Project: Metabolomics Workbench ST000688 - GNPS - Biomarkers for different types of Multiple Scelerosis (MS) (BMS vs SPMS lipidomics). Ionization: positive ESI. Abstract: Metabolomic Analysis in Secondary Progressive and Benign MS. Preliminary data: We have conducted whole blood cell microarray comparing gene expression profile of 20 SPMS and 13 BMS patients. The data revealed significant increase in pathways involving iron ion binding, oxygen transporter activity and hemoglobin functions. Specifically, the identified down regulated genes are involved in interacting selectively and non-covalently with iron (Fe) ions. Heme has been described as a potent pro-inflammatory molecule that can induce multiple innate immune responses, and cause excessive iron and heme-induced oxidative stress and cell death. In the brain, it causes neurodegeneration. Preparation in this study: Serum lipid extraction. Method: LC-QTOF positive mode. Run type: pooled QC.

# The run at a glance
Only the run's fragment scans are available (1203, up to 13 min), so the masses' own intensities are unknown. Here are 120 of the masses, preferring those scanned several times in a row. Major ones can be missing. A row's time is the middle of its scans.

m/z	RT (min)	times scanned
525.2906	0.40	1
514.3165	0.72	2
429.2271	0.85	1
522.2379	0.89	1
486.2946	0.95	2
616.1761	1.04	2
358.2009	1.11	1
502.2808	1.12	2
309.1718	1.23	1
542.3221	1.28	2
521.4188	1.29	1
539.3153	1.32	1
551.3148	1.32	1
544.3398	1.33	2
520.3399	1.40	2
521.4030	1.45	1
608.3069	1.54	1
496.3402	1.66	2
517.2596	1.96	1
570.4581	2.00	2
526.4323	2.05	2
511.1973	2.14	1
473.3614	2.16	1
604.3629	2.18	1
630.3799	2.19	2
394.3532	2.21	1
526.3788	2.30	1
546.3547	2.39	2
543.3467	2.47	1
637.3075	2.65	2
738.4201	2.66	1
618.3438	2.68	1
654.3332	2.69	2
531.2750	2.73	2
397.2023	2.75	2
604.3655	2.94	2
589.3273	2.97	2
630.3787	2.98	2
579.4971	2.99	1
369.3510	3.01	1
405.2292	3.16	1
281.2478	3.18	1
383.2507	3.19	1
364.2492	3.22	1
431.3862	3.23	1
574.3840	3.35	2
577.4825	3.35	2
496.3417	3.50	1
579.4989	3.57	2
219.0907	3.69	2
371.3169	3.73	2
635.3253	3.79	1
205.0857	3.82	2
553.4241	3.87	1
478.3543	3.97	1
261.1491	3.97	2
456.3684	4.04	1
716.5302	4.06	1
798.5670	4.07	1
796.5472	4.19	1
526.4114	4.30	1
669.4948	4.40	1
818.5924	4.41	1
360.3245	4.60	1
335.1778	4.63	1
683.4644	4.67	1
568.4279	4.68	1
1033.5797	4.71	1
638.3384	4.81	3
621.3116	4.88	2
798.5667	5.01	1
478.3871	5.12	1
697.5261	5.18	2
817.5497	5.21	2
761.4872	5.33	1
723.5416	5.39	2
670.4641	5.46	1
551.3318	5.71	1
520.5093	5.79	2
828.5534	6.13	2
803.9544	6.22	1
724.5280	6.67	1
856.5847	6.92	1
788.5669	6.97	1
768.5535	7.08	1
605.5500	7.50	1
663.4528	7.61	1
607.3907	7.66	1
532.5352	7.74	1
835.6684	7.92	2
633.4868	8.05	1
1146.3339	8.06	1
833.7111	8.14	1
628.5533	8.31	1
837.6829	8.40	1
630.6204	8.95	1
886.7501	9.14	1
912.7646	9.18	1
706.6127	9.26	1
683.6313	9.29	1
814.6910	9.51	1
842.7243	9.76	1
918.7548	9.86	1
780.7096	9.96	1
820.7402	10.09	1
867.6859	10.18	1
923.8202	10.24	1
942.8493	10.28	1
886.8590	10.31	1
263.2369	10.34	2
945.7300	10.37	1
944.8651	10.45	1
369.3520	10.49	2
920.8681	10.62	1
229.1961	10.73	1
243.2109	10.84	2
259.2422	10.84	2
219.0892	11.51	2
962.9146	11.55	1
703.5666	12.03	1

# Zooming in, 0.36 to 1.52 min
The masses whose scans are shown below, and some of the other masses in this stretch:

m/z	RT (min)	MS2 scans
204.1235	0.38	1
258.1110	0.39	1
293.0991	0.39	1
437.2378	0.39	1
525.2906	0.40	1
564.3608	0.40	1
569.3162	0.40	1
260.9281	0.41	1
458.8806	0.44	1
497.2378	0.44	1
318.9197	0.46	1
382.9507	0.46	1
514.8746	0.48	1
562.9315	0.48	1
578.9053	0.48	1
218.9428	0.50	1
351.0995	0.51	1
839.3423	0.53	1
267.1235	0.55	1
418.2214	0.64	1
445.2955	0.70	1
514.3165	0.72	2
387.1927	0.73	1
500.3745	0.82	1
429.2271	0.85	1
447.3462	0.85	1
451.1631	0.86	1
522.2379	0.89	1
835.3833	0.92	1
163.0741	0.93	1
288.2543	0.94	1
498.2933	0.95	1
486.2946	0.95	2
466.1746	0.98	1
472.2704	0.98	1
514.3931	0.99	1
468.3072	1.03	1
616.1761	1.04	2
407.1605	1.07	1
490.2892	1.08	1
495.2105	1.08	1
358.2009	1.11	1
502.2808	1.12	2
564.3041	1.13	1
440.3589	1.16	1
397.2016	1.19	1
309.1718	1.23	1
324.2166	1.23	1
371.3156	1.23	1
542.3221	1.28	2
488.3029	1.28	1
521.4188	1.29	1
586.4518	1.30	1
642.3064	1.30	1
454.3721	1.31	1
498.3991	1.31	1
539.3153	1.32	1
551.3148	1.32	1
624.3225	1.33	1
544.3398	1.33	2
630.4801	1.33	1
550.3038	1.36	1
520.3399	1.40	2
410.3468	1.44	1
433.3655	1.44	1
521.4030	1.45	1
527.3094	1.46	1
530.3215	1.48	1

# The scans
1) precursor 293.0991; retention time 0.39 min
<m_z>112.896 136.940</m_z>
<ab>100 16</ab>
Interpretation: Likely inorganic or metal-containing ion. Estimated probability 0.80.

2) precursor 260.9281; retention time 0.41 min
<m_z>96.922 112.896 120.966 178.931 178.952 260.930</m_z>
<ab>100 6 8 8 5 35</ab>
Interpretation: Likely inorganic or metal-containing ion. Estimated probability 0.80.

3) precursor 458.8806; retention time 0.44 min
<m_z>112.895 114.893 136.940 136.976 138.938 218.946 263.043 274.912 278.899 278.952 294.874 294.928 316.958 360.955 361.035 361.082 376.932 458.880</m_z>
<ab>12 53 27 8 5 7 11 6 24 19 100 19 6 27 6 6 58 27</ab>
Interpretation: Likely inorganic or metal-containing ion. Estimated probability 0.80.

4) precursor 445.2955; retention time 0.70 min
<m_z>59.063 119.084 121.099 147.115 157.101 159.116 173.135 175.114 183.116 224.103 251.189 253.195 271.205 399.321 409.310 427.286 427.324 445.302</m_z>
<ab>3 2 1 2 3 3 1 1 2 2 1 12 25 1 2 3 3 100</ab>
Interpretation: Mass differences fit H2O to 427.286. By mass alone: 157.101 C12H13+. Formula: undetermined. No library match.

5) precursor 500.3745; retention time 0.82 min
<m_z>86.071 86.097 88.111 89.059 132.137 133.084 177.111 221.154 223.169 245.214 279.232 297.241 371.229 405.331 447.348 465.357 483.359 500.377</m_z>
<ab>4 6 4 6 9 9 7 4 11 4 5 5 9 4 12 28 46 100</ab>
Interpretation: By mass alone: 132.137 C7H18NO+, 89.059 C4H9O2+, 88.111 C5H14N+, 86.097 C5H12N+. Formula: undetermined. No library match.

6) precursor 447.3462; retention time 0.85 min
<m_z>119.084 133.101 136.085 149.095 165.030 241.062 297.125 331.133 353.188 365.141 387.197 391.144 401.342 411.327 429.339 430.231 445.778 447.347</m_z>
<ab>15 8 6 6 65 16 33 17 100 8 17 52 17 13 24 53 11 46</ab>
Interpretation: Ion formula probably C28H47O4+. The call may need more than this one scan.

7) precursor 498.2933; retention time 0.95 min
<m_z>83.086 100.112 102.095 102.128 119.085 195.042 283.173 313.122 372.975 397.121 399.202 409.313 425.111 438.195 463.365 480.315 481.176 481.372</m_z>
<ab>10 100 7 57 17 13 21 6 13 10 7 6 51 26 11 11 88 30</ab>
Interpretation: By mass alone: 119.085 C9H11+, 102.128 C6H16N+, 100.112 C6H14N+, 83.086 C6H11+. Formula: undetermined. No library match.

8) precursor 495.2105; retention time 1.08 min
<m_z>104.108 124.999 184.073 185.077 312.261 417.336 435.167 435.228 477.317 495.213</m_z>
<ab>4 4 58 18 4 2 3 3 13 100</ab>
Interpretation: By mass alone: 104.108 C5H14NO+. Candidate ion formulas, none certain: C27H31N2O7+, score 0.12; C25H32N2NaO7+, score 0.11. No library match.

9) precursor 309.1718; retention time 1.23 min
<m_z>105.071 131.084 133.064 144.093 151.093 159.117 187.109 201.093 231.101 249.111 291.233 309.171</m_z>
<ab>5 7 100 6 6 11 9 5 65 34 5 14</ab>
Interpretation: Ion C17H25O5+, likely [M+H]+ of C17H24O5; structure open. Estimated probability 0.85.
Annotated peaks: 105.071 = C8H9+ | 133.064 = C9H9O+ (C8H16O4 lost) | 159.117 = C12H15+ (C5H10O5 lost) | 231.101 = C14H15O3+ | 249.111 = C14H17O4+ (C3H8O lost) | 309.171 = precursor

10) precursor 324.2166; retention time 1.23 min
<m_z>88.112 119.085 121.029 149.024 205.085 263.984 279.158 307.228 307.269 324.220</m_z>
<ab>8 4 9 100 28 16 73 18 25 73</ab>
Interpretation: Mass differences fit C2H7N to 279.158. Candidate ion formulas, none certain: C18H30NO4+, score 0.54. The first would be C18H29NO4 as [M+H]+. Under C18H30NO4+: fragments: 279.158 C16H23O4+, 149.024 C8H5O3+, 121.029 C7H5O2+, 119.085 C9H11+, 88.112 C5H14N+. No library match.

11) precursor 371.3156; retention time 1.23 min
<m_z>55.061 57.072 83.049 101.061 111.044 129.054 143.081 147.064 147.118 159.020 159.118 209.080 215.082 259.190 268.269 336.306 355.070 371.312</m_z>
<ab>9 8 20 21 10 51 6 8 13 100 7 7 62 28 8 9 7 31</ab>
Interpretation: Ion formula probably C22H43O4+.

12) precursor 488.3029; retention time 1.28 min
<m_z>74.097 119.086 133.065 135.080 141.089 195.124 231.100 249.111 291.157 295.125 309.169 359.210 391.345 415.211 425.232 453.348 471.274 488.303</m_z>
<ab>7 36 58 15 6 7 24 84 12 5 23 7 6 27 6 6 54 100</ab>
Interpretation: Ion formula probably C28H42NO6+. Estimated probability 0.89.
Annotated peaks: 119.086 = C9H11+ | 133.065 = C9H9O+ | 135.080 = C9H11O+ | 195.124 = C8H19O5+ | 231.100 = C14H15O3+ | 249.111 = C14H17O4+ | 291.157 = C17H23O4+ (C11H19NO2 lost) | 309.169 = C17H25O5+ (C11H17NO lost) | 415.211 = C24H31O6+ (C4H11N lost) | 425.232 = C26H33O5+ | 471.274 = C28H39O6+ (NH3 lost) | 488.303 = precursor

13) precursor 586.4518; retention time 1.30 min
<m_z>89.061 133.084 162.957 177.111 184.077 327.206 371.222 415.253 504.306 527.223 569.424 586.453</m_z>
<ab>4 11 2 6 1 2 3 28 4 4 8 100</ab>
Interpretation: Ion C29H64NO10+, likely [M+NH4]+ of C29H60O10; structure open. This scan alone may not settle the call. Estimated probability 0.88.
Possible structures for C29H60O10 [M+NH4]+ (probability): CCCCCCCCCCCOCCOCCOCCOCCOCCOCCOCCOCCOCCO, p=0.16 | CCCCCCCCCC(C)OCCOCCOCCOCCOCCOCCOCCOCCOCCO (in silico), p=0.07 | not listed, p=0.77
Annotated peaks: 89.061 = C4H9O2+ | 177.111 = C8H17O4+ | 184.077 = C12H10NO+ | 415.253 = C18H39O10+ (C11H25N lost) | 569.424 = C29H61O10+ (NH3 lost) | 586.453 = precursor

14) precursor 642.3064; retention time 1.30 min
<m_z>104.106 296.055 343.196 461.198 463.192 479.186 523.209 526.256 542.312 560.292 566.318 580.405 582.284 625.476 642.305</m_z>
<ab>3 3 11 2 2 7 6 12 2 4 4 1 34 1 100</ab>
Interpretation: [2M+NH4]+ of C19H20O4; a weak lead is Benzyl butyl phthalate, CCCCOC(=O)c1ccccc1C(=O)OCc1ccccc1 or something close to it. This ion alone may not settle the call. Estimated probability 0.59.
Annotated peaks: 104.106 = C5H14NO+ | 296.055 = C16H10NO5+ | 343.196 = C24H25NO+• | 463.192 = C31H27O4+ (C7H17NO4 lost) | 479.186 = C31H27O5+ (C7H17NO3 lost) | 523.209 = C33H31O6+ (C5H13NO2 lost) | 582.284 = C36H40NO6+ (C2H4O2 lost) | 642.305 = precursor

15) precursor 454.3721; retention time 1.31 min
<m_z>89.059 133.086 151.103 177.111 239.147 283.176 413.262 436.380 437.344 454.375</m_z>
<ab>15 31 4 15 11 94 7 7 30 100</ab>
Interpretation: [M+NH4]+ of C23H48O7; a weak lead is CCCCCCCCCCCOCCOCCOCCOCCOCCOCCO or something close to it. Estimated probability 0.50. Class: Organooxygen compounds.
Possible structures for C23H48O7 [M+NH4]+ (probability): CCCCCCCCCCCOCCOCCOCCOCCOCCOCCO, p=0.39 | CCCCCCCCCC(C)OCCOCCOCCOCCOCCOCCO (in silico), p=0.03 | not listed, p=0.58
Annotated peaks: 89.059 = C4H9O2+ | 133.086 = C6H13O3+ | 177.111 = C8H17O4+ | 283.176 = C12H27O7+ (C11H25N lost) | 454.375 = precursor

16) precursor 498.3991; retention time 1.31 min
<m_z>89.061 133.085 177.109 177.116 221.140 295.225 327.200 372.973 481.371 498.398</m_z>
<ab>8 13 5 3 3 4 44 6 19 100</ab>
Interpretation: Ion C25H56NO8+, likely [M+NH4]+ of C25H52O8; structure open. Estimated probability 0.97. Class: Organooxygen compounds.
Annotated peaks: 89.061 = C4H9O2+ | 133.085 = C6H13O3+ | 327.200 = C14H31O8+ (C11H25N lost) | 481.371 = C25H53O8+ (NH3 lost) | 498.398 = precursor

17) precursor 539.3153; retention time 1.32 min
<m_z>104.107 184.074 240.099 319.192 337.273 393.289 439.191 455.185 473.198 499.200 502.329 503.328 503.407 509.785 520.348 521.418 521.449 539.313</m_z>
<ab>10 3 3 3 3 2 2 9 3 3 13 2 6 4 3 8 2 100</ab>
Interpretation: By mass alone: 104.107 C5H14NO+. Commonly read as 104.107 (choline), though other structures fit. Formula: undetermined. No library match.

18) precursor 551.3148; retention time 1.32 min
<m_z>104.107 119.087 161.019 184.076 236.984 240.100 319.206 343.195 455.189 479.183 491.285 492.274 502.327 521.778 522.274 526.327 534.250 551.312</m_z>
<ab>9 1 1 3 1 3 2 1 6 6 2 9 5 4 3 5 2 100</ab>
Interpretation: Ion formula probably C30H48O7P+. This ion alone may not settle the call.

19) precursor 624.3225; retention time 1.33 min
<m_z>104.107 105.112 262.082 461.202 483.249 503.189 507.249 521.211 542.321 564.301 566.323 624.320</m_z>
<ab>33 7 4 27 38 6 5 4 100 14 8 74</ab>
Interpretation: Mass differences fit C2H4O2 to 564.301. By mass alone: 104.107 C5H14NO+. Commonly read as 104.107 (choline), though other structures fit. Formula: undetermined. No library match.

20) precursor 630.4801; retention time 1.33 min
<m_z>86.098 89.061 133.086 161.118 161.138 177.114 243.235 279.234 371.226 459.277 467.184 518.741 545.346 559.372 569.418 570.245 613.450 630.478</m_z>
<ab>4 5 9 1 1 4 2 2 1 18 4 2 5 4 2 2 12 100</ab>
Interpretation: Ion formula C31H68NO11+; adduct and structure open. This scan alone may not settle the call. Estimated probability 0.95.
Annotated peaks: 133.086 = C6H13O3+ | 161.118 = C8H17O3+ | 177.114 = C11H15NO+• | 371.226 = C16H35O9+ | 459.277 = C20H43O11+ (C11H25N lost) | 613.450 = C31H65O11+ (NH3 lost) | 630.478 = precursor

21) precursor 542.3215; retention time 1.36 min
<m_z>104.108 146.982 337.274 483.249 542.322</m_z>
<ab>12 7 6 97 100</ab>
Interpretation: Ion C26H50NNaO7P+, likely [M+Na]+ of C26H50NO7P; structure open. Estimated probability 0.97.
Annotated peaks: 104.108 = C5H14NO+ | 146.982 = C2H5NaO4P+ | 483.249 = C23H41NaO7P+ (C3H9N lost) | 542.322 = precursor

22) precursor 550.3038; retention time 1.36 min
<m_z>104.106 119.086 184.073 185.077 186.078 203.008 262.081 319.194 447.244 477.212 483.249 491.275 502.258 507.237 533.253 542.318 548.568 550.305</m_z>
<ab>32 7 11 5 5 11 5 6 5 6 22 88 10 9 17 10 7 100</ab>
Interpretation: By mass alone: 119.086 C9H11+, 104.106 C5H14NO+. Commonly read as 104.106 (choline), though other structures fit. Formula: undetermined. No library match.

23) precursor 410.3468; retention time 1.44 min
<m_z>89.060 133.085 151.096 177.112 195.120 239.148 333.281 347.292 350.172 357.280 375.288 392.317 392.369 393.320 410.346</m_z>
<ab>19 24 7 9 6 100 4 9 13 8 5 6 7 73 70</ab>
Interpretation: [M+NH4]+ of C21H44O6; a weak lead is 2-[2-[2-[2-(2-undecoxyethoxy)ethoxy]ethoxy]ethoxy]ethanol, CCCCCCCCCCCOCCOCCOCCOCCOCCO or something close to it. Estimated probability 0.53.
Annotated peaks: 151.096 = C6H15O4+ | 239.148 = C10H23O6+ (C11H25N lost) | 393.320 = C21H45O6+ (NH3 lost) | 410.346 = precursor

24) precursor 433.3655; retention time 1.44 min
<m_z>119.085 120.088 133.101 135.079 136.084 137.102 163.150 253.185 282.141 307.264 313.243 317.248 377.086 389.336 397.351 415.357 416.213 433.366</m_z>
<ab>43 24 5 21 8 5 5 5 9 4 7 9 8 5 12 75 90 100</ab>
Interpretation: Ion formula C28H49O3+; adduct and structure open. This scan alone may not settle the call. Estimated probability 0.90.
Possible structures for C28H48O3 [M+H]+ (probability): CCC1CC(=O)C(C)(CCC(=O)O)C2CCC3(C)C(C(C)CCCC(C)C)CCC3C12, p=0.06 | O=C(O)CCCCCCCCCCCCCCCCCCCCCc1ccc(O)cc1 (in silico), p=0.04 | 12-hexa-1,3-dienoxydocosa-9,11-dienoic acid, CCC=CC=COC(=CC=CCCCCCCCC(=O)O)CCCCCCCCCC, p=0.03 | not listed, p=0.87
Annotated peaks: 119.085 = C9H11+ | 133.101 = C10H13+ | 135.079 = C9H11O+ | 307.264 = C20H35O2+ (C8H14O lost) | 317.248 = C21H33O2+ (C7H16O lost) | 415.357 = C28H47O2+ (H2O lost) | 433.366 = precursor

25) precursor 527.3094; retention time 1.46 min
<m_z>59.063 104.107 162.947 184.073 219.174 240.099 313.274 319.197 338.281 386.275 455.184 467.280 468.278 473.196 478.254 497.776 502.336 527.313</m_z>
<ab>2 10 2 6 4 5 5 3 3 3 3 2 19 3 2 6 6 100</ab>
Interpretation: By mass alone: 104.107 C5H14NO+. Commonly read as 104.107 (choline), though other structures fit. Formula: undetermined. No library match.

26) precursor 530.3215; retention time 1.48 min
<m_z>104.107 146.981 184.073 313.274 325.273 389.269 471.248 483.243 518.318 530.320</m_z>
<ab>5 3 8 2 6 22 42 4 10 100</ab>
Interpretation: Ion formula probably C25H50NNaO7P+. Estimated probability 0.65.
Annotated peaks: 104.107 = C5H14NO+ | 146.981 = C2H5NaO4P+ | 313.274 = C19H37O3+ | 471.248 = C22H41NaO7P+ (C3H9N lost) | 530.320 = precursor

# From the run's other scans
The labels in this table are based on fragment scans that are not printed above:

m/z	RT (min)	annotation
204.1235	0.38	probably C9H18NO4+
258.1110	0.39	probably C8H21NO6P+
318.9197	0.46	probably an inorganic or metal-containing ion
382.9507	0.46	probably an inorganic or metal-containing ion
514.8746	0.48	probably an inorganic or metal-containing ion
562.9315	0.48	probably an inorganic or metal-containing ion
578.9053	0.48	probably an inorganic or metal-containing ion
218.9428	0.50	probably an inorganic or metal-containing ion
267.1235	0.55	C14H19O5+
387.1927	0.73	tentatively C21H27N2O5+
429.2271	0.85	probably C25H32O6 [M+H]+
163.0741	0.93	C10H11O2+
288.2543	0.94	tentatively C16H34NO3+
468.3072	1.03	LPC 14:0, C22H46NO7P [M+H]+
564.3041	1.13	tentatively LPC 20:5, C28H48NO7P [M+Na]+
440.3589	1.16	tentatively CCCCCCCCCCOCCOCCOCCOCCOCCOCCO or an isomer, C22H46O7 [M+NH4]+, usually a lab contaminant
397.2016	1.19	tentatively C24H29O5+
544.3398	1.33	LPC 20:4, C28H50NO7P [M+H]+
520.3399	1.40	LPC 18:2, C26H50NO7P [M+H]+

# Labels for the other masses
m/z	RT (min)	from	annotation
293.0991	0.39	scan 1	probably an inorganic or metal-containing ion
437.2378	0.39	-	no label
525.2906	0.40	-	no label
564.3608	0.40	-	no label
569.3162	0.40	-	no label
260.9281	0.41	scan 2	probably an inorganic or metal-containing ion
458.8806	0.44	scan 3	probably an inorganic or metal-containing ion
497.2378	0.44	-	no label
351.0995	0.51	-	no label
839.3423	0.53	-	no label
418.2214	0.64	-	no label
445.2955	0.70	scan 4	no label
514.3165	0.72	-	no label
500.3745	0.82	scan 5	no label
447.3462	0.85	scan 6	tentatively C28H47O4+
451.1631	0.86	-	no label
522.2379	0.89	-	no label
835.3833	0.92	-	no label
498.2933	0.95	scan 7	no label
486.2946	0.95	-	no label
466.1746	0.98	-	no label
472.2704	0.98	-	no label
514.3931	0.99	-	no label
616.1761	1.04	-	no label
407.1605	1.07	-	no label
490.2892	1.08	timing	probably [M+Na]+ of the molecule that gives 468.3072 (LPC 14:0)
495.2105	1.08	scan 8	no label
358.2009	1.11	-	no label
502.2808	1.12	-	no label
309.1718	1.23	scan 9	probably C17H24O5 [M+H]+
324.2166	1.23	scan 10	no label
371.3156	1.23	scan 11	tentatively C22H43O4+
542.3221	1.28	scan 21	probably C26H50NO7P [M+Na]+
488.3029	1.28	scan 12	tentatively C28H42NO6+
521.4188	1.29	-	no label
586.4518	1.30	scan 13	probably C29H60O10 [M+NH4]+
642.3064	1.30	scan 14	tentatively Benzyl butyl phthalate or an isomer, C19H20O4 [2M+NH4]+, usually a lab contaminant
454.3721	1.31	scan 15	tentatively CCCCCCCCCCCOCCOCCOCCOCCOCCOCCO or an isomer, C23H48O7 [M+NH4]+, usually a lab contaminant
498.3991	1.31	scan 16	probably C25H52O8 [M+NH4]+
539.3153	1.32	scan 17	no label
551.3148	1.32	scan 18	tentatively C30H48O7P+
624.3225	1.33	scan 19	no label
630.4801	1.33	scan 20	probably C31H68NO11+
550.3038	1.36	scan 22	no label
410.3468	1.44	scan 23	tentatively 2-[2-[2-[2-(2-undecoxyethoxy)ethoxy]ethoxy]ethoxy]ethanol or an isomer, C21H44O6 [M+NH4]+, usually a lab contaminant
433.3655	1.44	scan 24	probably C28H49O3+
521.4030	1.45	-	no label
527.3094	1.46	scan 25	no label
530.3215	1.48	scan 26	tentatively C25H50NNaO7P+

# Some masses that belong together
- At 1.03 min, 2 masses probably come from one molecule, LPC 14:0 (C22H46NO7P): 468.3072 [M+H]+ and 490.2892 [M+Na]+.